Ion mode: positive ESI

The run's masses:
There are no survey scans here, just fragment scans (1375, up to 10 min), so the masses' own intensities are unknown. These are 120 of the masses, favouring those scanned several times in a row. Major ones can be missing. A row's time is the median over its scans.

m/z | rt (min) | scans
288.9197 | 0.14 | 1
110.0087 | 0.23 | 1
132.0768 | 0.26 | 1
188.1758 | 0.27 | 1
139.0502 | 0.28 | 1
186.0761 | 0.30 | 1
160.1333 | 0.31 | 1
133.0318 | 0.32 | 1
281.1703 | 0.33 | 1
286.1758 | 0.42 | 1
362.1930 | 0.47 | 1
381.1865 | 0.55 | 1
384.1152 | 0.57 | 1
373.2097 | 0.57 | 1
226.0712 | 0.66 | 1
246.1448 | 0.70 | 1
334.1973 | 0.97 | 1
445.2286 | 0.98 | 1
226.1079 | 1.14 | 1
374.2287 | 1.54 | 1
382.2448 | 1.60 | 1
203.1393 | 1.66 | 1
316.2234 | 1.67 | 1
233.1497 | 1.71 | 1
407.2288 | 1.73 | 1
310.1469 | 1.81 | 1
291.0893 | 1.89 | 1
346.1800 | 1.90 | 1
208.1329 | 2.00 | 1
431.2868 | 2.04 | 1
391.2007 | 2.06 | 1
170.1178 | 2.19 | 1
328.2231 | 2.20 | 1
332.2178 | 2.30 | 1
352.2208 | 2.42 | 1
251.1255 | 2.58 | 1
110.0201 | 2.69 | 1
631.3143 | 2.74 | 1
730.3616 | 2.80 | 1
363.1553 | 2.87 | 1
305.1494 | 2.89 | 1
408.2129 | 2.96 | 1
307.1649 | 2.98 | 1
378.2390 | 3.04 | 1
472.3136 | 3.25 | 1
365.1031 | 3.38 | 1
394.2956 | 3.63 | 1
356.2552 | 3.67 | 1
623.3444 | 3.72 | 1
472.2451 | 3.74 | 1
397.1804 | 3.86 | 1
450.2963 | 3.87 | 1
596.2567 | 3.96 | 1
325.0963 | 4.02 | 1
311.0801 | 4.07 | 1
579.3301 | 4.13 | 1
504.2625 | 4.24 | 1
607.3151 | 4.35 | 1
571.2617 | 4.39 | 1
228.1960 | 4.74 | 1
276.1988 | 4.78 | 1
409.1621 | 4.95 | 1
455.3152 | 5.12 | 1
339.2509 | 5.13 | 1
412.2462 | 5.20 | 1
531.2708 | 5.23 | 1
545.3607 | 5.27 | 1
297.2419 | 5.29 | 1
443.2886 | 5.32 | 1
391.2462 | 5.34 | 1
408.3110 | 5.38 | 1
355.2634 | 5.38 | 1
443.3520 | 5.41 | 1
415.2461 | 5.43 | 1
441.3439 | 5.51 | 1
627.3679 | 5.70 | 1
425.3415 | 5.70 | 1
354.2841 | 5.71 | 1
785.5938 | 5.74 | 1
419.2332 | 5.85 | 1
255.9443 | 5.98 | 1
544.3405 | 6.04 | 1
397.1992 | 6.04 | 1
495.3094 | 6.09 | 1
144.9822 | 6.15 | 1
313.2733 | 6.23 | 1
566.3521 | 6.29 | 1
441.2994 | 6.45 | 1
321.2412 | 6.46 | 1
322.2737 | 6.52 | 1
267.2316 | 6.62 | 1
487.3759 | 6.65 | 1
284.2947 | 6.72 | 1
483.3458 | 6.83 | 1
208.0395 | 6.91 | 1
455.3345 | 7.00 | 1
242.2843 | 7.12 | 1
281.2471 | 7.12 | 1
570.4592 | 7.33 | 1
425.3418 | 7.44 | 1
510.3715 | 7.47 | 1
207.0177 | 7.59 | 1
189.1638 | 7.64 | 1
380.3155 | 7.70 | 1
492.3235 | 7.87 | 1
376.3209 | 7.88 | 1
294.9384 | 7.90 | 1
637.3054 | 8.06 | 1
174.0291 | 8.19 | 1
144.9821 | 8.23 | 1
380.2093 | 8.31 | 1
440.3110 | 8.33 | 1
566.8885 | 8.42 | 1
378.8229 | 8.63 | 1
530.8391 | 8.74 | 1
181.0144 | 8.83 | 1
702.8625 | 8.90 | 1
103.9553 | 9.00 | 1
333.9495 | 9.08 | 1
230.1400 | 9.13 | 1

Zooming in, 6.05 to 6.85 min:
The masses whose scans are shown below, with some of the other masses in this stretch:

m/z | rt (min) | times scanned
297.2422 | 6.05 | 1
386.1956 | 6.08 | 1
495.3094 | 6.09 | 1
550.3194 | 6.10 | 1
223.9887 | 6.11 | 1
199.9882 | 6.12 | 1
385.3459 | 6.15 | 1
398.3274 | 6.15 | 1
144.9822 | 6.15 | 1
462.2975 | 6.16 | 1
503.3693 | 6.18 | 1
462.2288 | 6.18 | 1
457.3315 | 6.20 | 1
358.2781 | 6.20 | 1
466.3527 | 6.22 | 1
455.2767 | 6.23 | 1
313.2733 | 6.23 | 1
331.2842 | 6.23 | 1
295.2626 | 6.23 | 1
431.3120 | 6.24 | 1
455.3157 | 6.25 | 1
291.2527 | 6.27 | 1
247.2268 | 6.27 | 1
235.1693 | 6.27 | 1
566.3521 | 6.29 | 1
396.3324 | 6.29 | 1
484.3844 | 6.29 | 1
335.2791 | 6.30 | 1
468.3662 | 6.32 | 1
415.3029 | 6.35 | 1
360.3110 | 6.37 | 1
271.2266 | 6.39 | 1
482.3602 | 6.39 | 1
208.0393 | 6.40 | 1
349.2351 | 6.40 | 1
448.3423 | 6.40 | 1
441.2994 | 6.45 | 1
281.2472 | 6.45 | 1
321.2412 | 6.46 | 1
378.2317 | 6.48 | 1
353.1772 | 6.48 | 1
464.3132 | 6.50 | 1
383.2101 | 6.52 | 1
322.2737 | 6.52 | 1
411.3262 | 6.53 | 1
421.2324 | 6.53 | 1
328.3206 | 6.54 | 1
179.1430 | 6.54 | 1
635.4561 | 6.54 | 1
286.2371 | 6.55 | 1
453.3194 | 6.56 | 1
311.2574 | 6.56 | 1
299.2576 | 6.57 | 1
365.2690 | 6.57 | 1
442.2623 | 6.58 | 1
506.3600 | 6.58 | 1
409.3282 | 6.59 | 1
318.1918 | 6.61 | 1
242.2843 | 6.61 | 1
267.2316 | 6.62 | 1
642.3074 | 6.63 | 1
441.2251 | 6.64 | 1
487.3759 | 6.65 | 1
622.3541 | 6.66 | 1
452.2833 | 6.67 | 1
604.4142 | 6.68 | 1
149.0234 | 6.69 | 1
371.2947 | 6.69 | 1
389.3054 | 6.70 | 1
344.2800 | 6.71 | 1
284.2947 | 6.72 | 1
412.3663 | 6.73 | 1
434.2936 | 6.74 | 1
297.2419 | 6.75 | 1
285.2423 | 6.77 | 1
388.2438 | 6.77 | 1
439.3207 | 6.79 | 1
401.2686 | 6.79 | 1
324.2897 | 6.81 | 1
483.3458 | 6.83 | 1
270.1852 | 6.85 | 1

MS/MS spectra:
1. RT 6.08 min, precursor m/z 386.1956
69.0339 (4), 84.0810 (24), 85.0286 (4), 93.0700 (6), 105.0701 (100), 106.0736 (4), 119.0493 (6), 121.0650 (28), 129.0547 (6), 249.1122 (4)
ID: Best ion formula, uncertain: C22H28NO5+.
Peak formulas, by exact mass:
- m/z 93.0700 C7H9+
- m/z 105.0701 C8H9+
- m/z 119.0493 C8H7O+
- m/z 121.0650 C8H9O+
- m/z 129.0547 C6H9O3+

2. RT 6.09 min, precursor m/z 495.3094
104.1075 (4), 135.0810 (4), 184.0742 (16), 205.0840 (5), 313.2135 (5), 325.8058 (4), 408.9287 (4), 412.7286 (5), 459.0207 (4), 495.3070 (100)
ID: By mass alone: 135.0810 C9H11O+, 104.1075 C5H14NO+. Possible markers: 104.1075 (choline). Formula: undetermined. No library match.

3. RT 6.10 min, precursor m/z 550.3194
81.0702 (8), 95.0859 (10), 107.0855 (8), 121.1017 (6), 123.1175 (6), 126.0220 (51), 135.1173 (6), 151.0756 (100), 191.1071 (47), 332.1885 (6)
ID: Ion C30H48NO6S+, likely [M+H]+ of C30H47NO6S; structure open. Class: Prenol lipids.
Peak formulas, by exact mass:
- m/z 81.0702 C6H9+
- m/z 95.0859 C7H11+
- m/z 107.0855 C8H11+
- m/z 121.1017 C9H13+
- m/z 123.1175 C9H15+
- m/z 126.0220 C2H8NO3S+
- m/z 135.1173 C10H15+
- m/z 151.0756 C9H11O2+
- m/z 191.1071 C12H15O2+
- m/z 332.1885 C16H30NO4S+

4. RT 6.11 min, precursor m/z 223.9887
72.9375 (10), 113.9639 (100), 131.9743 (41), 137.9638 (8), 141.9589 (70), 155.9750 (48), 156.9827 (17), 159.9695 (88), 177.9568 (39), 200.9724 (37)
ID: Likely inorganic or metal-containing ion.

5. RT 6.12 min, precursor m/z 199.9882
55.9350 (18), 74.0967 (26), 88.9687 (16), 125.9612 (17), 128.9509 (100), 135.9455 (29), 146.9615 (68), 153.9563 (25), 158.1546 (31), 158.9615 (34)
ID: Likely inorganic or metal-containing ion.

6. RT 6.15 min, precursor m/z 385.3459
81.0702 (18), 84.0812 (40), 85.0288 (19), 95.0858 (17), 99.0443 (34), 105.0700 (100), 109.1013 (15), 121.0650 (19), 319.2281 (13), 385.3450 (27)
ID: By mass alone: 121.0650 C8H9O+, 109.1013 C8H13+, 105.0700 C8H9+, 99.0443 C5H7O2+, 95.0858 C7H11+, 85.0288 C4H5O2+, 84.0812 C5H10N+, 81.0702 C6H9+. Possible markers: 84.0812 (lysine or pipecolate immonium). Formula: undetermined. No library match.

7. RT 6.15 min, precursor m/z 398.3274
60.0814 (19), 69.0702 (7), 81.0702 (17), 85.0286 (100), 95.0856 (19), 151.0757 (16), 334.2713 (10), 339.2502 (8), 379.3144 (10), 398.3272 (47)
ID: Best ion formula, uncertain: C23H44NO4+.
Peak formulas, by exact mass:
- m/z 60.0814 C3H10N+
- m/z 69.0702 C5H9+
- m/z 81.0702 C6H9+
- m/z 85.0286 C4H5O2+
- m/z 95.0856 C7H11+
- m/z 151.0757 C9H11O2+
- m/z 398.3272 C23H44NO4+ precursor

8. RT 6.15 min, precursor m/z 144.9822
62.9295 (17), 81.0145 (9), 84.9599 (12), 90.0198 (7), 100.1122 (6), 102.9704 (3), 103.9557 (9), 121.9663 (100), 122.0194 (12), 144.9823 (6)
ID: Likely inorganic or metal-containing ion.

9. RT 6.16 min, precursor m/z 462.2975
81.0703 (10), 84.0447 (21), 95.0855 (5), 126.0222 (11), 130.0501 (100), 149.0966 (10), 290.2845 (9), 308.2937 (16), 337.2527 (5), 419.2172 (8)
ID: Probably LPE O-18:3, C23H44NO6P, as [M+H]+. This scan alone may not settle the call.
Peak formulas, by exact mass:
- m/z 81.0703 C6H9+
- m/z 84.0447 C4H6NO+
- m/z 95.0855 C7H11+
- m/z 130.0501 C5H8NO3+
- m/z 149.0966 C10H13O+
- m/z 290.2845 C20H36N+
- m/z 308.2937 C20H38NO+

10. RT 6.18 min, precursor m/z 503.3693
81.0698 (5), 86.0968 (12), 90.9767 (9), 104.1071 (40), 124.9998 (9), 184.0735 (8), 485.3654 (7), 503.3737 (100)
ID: By mass alone: 104.1071 C5H14NO+, 86.0968 C5H12N+, 81.0698 C6H9+. Possible markers: 104.1071 (choline). Formula: undetermined. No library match.

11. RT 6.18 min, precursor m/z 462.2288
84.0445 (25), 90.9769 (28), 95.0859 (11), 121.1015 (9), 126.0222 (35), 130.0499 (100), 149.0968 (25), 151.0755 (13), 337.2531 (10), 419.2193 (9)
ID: By mass alone: 149.0968 C10H13O+, 130.0499 C5H8NO3+, 121.1015 C9H13+, 95.0859 C7H11+, 84.0445 C4H6NO+. Possible markers: 84.0445 (glutamate or glutamine fragment). Formula: undetermined. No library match.

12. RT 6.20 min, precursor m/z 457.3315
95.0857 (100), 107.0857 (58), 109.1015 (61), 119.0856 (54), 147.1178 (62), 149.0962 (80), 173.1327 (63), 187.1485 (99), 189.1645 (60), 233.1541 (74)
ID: Level 3: related to the [M+H-H2O]+ ion of Asiatic Acid, CC1CCC2(C(=O)O)CCC3(C)C(=CCC4C5(C)CC(O)C(O)C(C)(CO)C5CCC43C)C2C1C, with -CH2 (-14.0157 Da). That gives C29H45O4+. The link is tentative.
Peak formulas, by exact mass:
- m/z 95.0857 C7H11+
- m/z 107.0857 C8H11+
- m/z 109.1015 C8H13+
- m/z 119.0856 C9H11+
- m/z 147.1178 C11H15+
- m/z 173.1327 C13H17+
- m/z 187.1485 C14H19+
- m/z 189.1645 C14H21+
- m/z 233.1541 C15H21O2+

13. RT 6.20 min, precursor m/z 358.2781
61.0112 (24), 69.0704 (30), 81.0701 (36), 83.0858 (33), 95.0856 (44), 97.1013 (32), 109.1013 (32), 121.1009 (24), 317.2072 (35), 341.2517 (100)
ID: Best ion formula, uncertain: C20H40NO2S+. Another ion of the same compound would help confirm this.
Peak formulas, by exact mass:
- m/z 61.0112 C2H5S+
- m/z 69.0704 C5H9+
- m/z 81.0701 C6H9+
- m/z 83.0858 C6H11+
- m/z 95.0856 C7H11+
- m/z 97.1013 C7H13+
- m/z 109.1013 C8H13+
- m/z 121.1009 C9H13+
- m/z 341.2517 C20H37O2S+

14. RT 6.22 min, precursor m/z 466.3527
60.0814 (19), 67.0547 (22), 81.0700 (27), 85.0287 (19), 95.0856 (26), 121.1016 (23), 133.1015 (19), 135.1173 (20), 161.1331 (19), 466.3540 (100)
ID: Fragments are those of a acylcarnitine. Mass fits CAR 20:3;O, C27H47NO5, as [M+H]+.
Peak formulas, by exact mass:
- m/z 60.0814 C3H10N+
- m/z 67.0547 C5H7+
- m/z 81.0700 C6H9+
- m/z 85.0287 C4H5O2+
- m/z 95.0856 C7H11+
- m/z 121.1016 C9H13+
- m/z 133.1015 C10H13+
- m/z 135.1173 C10H15+
- m/z 161.1331 C12H17+
- m/z 466.3540 C27H48NO5+ precursor

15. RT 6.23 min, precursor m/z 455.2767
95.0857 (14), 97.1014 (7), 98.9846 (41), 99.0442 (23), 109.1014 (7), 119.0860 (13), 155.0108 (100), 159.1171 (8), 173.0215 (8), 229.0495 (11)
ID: Tentatively the lipid LPG O-15:1 (C21H43O8P, [M+H]+).
Peak formulas, by exact mass:
- m/z 95.0857 C7H11+
- m/z 97.1014 C7H13+
- m/z 98.9846 H4O4P+
- m/z 99.0442 C5H7O2+
- m/z 109.1014 C8H13+
- m/z 119.0860 C9H11+
- m/z 155.0108 C3H8O5P+
- m/z 159.1171 C12H15+
- m/z 173.0215 C3H10O6P+

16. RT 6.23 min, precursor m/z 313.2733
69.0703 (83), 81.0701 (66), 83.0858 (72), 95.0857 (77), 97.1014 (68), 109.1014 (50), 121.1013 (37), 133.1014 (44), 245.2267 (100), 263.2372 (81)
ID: Probably FA 18:1;O methyl ester, C19H36O3, as [M+H]+.
Peak formulas, by exact mass:
- m/z 69.0703 C5H9+
- m/z 81.0701 C6H9+
- m/z 83.0858 C6H11+
- m/z 95.0857 C7H11+
- m/z 97.1014 C7H13+
- m/z 109.1014 C8H13+
- m/z 121.1013 C9H13+
- m/z 133.1014 C10H13+
- m/z 245.2267 C18H29+
- m/z 263.2372 C18H31O+

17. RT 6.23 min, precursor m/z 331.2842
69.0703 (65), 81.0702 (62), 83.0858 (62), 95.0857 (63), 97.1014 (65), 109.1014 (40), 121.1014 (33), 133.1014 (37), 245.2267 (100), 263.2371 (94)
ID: Ion C19H39O4+, likely [M+H]+ of C19H38O4; structure open. Class: Fatty Acyls.
Structure candidates for C19H38O4 [M+H]+, most likely first:
- methyl 9,18-dihydroxyoctadecanoate, COC(=O)CCCCCCCC(O)CCCCCCCCCO 0.18
- methyl 10,18-dihydroxyoctadecanoate, COC(=O)CCCCCCCCC(O)CCCCCCCCO 0.16
- methyl 9,10-dihydroxyoctadecanoate, CCCCCCCCC(O)C(O)CCCCCCCC(=O)OC 0.04
- none of these 0.62
Peak formulas, by exact mass:
- m/z 69.0703 C5H9+
- m/z 81.0702 C6H9+
- m/z 83.0858 C6H11+
- m/z 95.0857 C7H11+
- m/z 97.1014 C7H13+
- m/z 109.1014 C8H13+
- m/z 121.1014 C9H13+
- m/z 133.1014 C10H13+
- m/z 245.2267 C18H29+
- m/z 263.2371 C18H31O+

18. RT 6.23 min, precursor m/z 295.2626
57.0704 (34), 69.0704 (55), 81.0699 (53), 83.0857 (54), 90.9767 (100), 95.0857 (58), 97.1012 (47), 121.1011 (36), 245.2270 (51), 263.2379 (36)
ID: Comes out with scan 16, and the two masses fit one molecule, C19H36O3, as [M+H]+ there and [M+H-H2O]+ here. That would make the ion C19H35O2+.
Peak formulas, by exact mass:
- m/z 57.0704 C4H9+
- m/z 69.0704 C5H9+
- m/z 81.0699 C6H9+
- m/z 83.0857 C6H11+
- m/z 95.0857 C7H11+
- m/z 97.1012 C7H13+
- m/z 121.1011 C9H13+
- m/z 245.2270 C18H29+
- m/z 263.2379 C18H31O+

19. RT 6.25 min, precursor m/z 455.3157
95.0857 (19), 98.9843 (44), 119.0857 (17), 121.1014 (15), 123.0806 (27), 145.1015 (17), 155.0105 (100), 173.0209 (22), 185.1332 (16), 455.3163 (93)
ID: Ion C29H43O4+, likely [M+H]+ of C29H42O4; structure open. This scan alone may not settle the call.
Peak formulas, by exact mass:
- m/z 95.0857 C7H11+
- m/z 119.0857 C9H11+
- m/z 121.1014 C9H13+
- m/z 123.0806 C8H11O+
- m/z 145.1015 C11H13+
- m/z 185.1332 C14H17+
- m/z 455.3163 C29H43O4+ precursor

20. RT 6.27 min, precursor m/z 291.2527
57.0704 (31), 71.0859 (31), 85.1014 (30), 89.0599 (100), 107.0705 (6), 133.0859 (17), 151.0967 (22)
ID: Tentatively 2-[2-(2-decoxyethoxy)ethoxy]ethanol, CCCCCCCCCCOCCOCCOCCO or a related isomer (C16H34O4, [M+H]+). Class: Organooxygen compounds.
Peak formulas, by exact mass:
- m/z 57.0704 C4H9+
- m/z 71.0859 C5H11+
- m/z 85.1014 C6H13+
- m/z 107.0705 C4H11O3+
- m/z 151.0967 C6H15O4+

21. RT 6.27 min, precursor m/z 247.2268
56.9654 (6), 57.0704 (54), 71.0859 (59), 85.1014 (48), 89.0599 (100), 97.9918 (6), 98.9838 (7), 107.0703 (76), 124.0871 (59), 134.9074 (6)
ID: Tentatively 2-(2-decoxyethoxy)ethanol, CCCCCCCCCCOCCOCCO or a related isomer (C14H30O3, [M+H]+). Class: Organooxygen compounds.
Peak formulas, by exact mass:
- m/z 57.0704 C4H9+
- m/z 71.0859 C5H11+
- m/z 85.1014 C6H13+
- m/z 107.0703 C4H11O3+

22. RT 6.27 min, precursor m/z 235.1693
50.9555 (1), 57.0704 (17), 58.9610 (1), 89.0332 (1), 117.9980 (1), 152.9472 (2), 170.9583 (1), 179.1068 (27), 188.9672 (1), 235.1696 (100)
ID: [M+H]+ of C15H22O2; best candidate, uncertain: 3,5-Ditert-butyl-4-hydroxybenzaldehyde, CC(C)(C)c1cc(C=O)cc(C(C)(C)C)c1O.
Structure candidates for C15H22O2 [M+H]+, most likely first:
- 3,5-Ditert-butyl-4-hydroxybenzaldehyde, CC(C)(C)c1cc(C=O)cc(C(C)(C)C)c1O 0.69
- 3,5-Di-tert-butylsalicylaldehyde, CC(C)(C)c1cc(C=O)c(O)c(C(C)(C)C)c1 0.19
- 3,5-Di-tert-butylbenzoic acid, CC(C)(C)c1cc(C(=O)O)cc(C(C)(C)C)c1 0.03
- none of these 0.09
Peak formulas, by exact mass:
- m/z 57.0704 C4H9+
- m/z 179.1068 C11H15O2+
- m/z 235.1696 C15H23O2+ precursor

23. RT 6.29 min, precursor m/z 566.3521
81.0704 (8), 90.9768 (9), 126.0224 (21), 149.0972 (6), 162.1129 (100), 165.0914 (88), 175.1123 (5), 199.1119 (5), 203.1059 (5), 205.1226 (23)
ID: Best ion formula, uncertain: C31H52NO6S+. This scan alone may not settle the call.
Peak formulas, by exact mass:
- m/z 81.0704 C6H9+
- m/z 126.0224 C2H8NO3S+
- m/z 149.0972 C10H13O+
- m/z 162.1129 C7H16NO3+
- m/z 165.0914 C10H13O2+
- m/z 175.1123 C12H15O+
- m/z 199.1119 C14H15O+
- m/z 203.1059 C13H15O2+
- m/z 205.1226 C13H17O2+

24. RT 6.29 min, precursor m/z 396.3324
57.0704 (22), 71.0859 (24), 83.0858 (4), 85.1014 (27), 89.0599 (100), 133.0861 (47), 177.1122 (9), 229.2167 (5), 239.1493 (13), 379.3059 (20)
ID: Tentatively 2-[2-[2-[2-(2-decoxyethoxy)ethoxy]ethoxy]ethoxy]ethanol, CCCCCCCCCCOCCOCCOCCOCCOCCO or a related isomer (C20H42O6, [M+NH4]+). Class: Organooxygen compounds.
Peak formulas, by exact mass:
- m/z 57.0704 C4H9+
- m/z 71.0859 C5H11+
- m/z 83.0858 C6H11+
- m/z 85.1014 C6H13+
- m/z 89.0599 C4H9O2+
- m/z 133.0861 C6H13O3+
- m/z 177.1122 C8H17O4+
- m/z 239.1493 C10H23O6+
- m/z 379.3059 C20H43O6+

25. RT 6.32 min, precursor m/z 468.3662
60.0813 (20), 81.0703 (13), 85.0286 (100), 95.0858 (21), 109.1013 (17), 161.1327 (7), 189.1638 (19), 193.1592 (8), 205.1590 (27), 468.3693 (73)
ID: Fragments are those of a acylcarnitine. Mass fits CAR 20:2;O, C27H49NO5, as [M+H]+.
Peak formulas, by exact mass:
- m/z 60.0813 C3H10N+
- m/z 81.0703 C6H9+
- m/z 85.0286 C4H5O2+
- m/z 95.0858 C7H11+
- m/z 109.1013 C8H13+
- m/z 161.1327 C12H17+
- m/z 189.1638 C14H21+
- m/z 193.1592 C13H21O+
- m/z 205.1590 C14H21O+
- m/z 468.3693 C27H50NO5+ precursor

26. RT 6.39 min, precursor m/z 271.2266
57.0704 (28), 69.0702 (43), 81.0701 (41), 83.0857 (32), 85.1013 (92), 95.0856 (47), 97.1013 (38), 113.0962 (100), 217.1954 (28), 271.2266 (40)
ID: Ion C16H31O3+, likely [M+H]+ of C16H30O3; structure open.
Peak formulas, by exact mass:
- m/z 57.0704 C4H9+
- m/z 69.0702 C5H9+
- m/z 81.0701 C6H9+
- m/z 83.0857 C6H11+
- m/z 85.1013 C6H13+
- m/z 95.0856 C7H11+
- m/z 97.1013 C7H13+
- m/z 113.0962 C7H13O+
- m/z 217.1954 C16H25+
- m/z 271.2266 C16H31O3+ precursor

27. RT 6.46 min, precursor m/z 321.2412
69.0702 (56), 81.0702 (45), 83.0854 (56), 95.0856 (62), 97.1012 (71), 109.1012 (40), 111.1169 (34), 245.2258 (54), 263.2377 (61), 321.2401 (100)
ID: Level 3: related to the [M+H-2H2O]+ ion of bempedoic acid, CC(C)(CCCCCC(O)CCCCCC(C)(C)C(=O)O)C(=O)O, with +C (+12.0000 Da). That gives C20H33O3+. The scaffold is a hypothesis.
Peak formulas, by exact mass:
- m/z 69.0702 C5H9+
- m/z 81.0702 C6H9+
- m/z 83.0854 C6H11+
- m/z 95.0856 C7H11+
- m/z 97.1012 C7H13+
- m/z 109.1012 C8H13+
- m/z 111.1169 C8H15+
- m/z 245.2258 C18H29+
- m/z 263.2377 C18H31O+
- m/z 321.2401 C20H33O3+ precursor

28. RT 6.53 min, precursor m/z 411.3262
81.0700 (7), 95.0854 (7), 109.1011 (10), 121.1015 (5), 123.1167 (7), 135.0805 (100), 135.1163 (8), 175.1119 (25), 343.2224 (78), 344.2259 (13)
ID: Composition C28H43O2+; not identified further.
Peak formulas, by exact mass:
- m/z 81.0700 C6H9+
- m/z 95.0854 C7H11+
- m/z 109.1011 C8H13+
- m/z 121.1015 C9H13+
- m/z 123.1167 C9H15+
- m/z 135.0805 C9H11O+
- m/z 135.1163 C10H15+
- m/z 175.1119 C12H15O+

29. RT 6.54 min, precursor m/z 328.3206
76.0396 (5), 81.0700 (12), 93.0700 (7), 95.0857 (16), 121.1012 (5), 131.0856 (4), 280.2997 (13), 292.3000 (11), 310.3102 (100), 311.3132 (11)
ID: Ion C20H42NO2+, likely [M+H]+ of C20H41NO2; structure open. Class: Organooxygen compounds.
Peak formulas, by exact mass:
- m/z 76.0396 C2H6NO2+
- m/z 81.0700 C6H9+
- m/z 93.0700 C7H9+
- m/z 95.0857 C7H11+
- m/z 121.1012 C9H13+
- m/z 280.2997 C19H38N+
- m/z 292.3000 C20H38N+
- m/z 310.3102 C20H40NO+

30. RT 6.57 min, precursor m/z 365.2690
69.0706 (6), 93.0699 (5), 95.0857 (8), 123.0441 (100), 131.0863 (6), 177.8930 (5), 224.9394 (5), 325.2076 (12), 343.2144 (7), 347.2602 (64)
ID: Composition C22H37O4+; not identified further.
Peak formulas, by exact mass:
- m/z 69.0706 C5H9+
- m/z 93.0699 C7H9+
- m/z 95.0857 C7H11+
- m/z 123.0441 C7H7O2+
- m/z 131.0863 C10H11+
- m/z 347.2602 C22H35O3+

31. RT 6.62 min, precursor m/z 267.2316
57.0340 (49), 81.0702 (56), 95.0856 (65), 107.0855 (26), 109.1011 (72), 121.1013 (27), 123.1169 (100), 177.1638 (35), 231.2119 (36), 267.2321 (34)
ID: Ion C17H31O2+, likely [M+H]+ of C17H30O2; structure open.
Peak formulas, by exact mass:
- m/z 57.0340 C3H5O+
- m/z 81.0702 C6H9+
- m/z 95.0856 C7H11+
- m/z 107.0855 C8H11+
- m/z 109.1011 C8H13+
- m/z 121.1013 C9H13+
- m/z 123.1169 C9H15+
- m/z 177.1638 C13H21+
- m/z 231.2119 C17H27+
- m/z 267.2321 C17H31O2+ precursor

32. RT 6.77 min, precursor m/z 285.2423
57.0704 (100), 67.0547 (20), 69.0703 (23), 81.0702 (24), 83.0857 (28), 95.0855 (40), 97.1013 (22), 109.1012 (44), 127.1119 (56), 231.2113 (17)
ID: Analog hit: 9,10-Dihydroxystearic acid | CCCCCCCCC(O)C(O)CCCCCCCC(=O)O | [M+H-H2O]+ | delta -14.0157 | -CH2. That gives C17H33O3+. The formula is firmer than the structure.
Peak formulas, by exact mass:
- m/z 57.0704 C4H9+
- m/z 67.0547 C5H7+
- m/z 69.0703 C5H9+
- m/z 81.0702 C6H9+
- m/z 83.0857 C6H11+
- m/z 95.0855 C7H11+
- m/z 97.1013 C7H13+
- m/z 109.1012 C8H13+
- m/z 127.1119 C8H15O+
- m/z 231.2113 C17H27+

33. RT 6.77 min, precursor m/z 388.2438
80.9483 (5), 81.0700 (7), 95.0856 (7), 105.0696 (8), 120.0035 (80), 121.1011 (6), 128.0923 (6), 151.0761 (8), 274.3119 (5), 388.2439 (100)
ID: By mass alone: 151.0761 C9H11O2+, 121.1011 C9H13+, 105.0696 C8H9+, 95.0856 C7H11+, 81.0700 C6H9+. Formula: undetermined. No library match.

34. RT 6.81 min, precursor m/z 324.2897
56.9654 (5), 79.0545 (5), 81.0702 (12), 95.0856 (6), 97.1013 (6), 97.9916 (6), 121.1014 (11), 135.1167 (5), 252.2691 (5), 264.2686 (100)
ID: Composition C20H38NO2+; not identified further. Class: Sphingolipids.
Peak formulas, by exact mass:
- m/z 79.0545 C6H7+
- m/z 81.0702 C6H9+
- m/z 95.0856 C7H11+
- m/z 97.1013 C7H13+
- m/z 121.1014 C9H13+
- m/z 135.1167 C10H15+
- m/z 252.2691 C17H34N+
- m/z 264.2686 C18H34N+

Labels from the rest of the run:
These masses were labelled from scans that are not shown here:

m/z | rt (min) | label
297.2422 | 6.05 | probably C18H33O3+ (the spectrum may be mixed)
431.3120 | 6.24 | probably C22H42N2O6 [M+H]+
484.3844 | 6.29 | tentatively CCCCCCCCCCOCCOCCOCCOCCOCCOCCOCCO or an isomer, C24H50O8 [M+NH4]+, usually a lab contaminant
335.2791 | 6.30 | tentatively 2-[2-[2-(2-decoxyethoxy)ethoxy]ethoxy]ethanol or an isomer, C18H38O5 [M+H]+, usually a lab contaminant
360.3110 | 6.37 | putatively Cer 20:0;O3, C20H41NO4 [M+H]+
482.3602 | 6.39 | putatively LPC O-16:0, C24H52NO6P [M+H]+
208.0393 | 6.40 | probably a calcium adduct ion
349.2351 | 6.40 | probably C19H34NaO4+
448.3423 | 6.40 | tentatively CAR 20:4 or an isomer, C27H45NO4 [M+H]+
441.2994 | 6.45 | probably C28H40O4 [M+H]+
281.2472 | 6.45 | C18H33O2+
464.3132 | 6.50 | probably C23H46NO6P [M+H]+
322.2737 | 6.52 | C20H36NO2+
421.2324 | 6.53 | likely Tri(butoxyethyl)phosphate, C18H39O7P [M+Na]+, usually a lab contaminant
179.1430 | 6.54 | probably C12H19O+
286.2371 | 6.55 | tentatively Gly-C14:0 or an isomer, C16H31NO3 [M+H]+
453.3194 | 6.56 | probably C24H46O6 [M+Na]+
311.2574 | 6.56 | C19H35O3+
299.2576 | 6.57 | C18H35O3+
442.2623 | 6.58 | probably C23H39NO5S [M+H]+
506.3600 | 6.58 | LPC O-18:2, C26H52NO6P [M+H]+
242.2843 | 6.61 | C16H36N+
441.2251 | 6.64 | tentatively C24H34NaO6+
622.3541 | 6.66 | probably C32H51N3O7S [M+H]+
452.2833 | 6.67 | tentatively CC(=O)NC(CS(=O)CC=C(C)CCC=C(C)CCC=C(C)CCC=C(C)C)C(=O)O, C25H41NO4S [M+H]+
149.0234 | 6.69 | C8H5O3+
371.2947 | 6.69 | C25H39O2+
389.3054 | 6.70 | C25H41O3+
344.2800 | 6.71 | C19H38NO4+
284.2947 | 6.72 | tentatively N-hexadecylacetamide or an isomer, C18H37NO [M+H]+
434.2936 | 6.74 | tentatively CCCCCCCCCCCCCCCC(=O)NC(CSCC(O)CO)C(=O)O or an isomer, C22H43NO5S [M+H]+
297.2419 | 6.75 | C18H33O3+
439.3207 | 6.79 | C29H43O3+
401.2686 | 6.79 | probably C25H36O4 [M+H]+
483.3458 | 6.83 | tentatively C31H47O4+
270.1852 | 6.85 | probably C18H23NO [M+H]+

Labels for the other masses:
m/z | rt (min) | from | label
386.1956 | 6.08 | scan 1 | tentatively C22H28NO5+
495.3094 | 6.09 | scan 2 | unknown
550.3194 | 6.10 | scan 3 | probably C30H47NO6S [M+H]+
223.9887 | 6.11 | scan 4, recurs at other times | probably an inorganic or metal-containing ion (perhaps background, or a peak's tail)
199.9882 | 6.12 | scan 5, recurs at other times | probably an inorganic or metal-containing ion (perhaps background, or a peak's tail)
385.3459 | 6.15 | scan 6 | unknown
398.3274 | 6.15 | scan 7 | tentatively C23H44NO4+
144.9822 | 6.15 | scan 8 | probably an inorganic or metal-containing ion
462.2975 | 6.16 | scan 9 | likely LPE O-18:3, C23H44NO6P [M+H]+
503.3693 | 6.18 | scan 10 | unknown
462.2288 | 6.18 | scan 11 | unknown
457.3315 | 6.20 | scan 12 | C29H45O4+
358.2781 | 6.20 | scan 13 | tentatively C20H40NO2S+
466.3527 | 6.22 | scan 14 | CAR 20:3;O, C27H47NO5 [M+H]+
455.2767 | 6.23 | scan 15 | tentatively LPG O-15:1, C21H43O8P [M+H]+
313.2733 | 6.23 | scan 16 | likely FA 18:1;O methyl ester, C19H36O3 [M+H]+
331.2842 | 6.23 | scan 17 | probably C19H38O4 [M+H]+
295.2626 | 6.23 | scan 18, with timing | probably [M+H-H2O]+ of the molecule that gives 313.2733 (likely FA 18:1;O methyl ester)
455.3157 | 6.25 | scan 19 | probably C29H42O4 [M+H]+
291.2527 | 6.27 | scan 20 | tentatively 2-[2-(2-decoxyethoxy)ethoxy]ethanol or an isomer, C16H34O4 [M+H]+, usually a lab contaminant
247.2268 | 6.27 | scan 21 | tentatively 2-(2-decoxyethoxy)ethanol or an isomer, C14H30O3 [M+H]+, usually a lab contaminant
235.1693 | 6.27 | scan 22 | tentatively 3,5-Ditert-butyl-4-hydroxybenzaldehyde, C15H22O2 [M+H]+, usually a lab contaminant
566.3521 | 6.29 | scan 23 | tentatively C31H52NO6S+
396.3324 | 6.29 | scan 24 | tentatively 2-[2-[2-[2-(2-decoxyethoxy)ethoxy]ethoxy]ethoxy]ethanol or an isomer, C20H42O6 [M+NH4]+, usually a lab contaminant
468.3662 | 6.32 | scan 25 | CAR 20:2;O, C27H49NO5 [M+H]+
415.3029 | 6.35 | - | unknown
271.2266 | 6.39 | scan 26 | probably C16H30O3 [M+H]+
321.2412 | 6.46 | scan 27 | C20H33O3+
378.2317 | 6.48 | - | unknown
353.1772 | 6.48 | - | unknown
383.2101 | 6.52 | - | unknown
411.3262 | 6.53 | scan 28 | C28H43O2+
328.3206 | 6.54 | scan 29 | probably C20H41NO2 [M+H]+
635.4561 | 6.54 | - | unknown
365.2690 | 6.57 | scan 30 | C22H37O4+
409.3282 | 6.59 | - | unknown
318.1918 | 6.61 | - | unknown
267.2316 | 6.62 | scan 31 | probably C17H30O2 [M+H]+
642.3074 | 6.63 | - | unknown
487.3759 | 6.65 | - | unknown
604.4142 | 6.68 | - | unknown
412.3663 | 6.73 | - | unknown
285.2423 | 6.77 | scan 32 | C17H33O3+
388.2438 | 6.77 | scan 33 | unknown
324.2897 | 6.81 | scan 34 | C20H38NO2+

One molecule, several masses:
- At 6.23 min, 2 masses probably come from one molecule, likely FA 18:1;O methyl ester (C19H36O3): 313.2733 [M+H]+ and 295.2626 [M+H-H2O]+.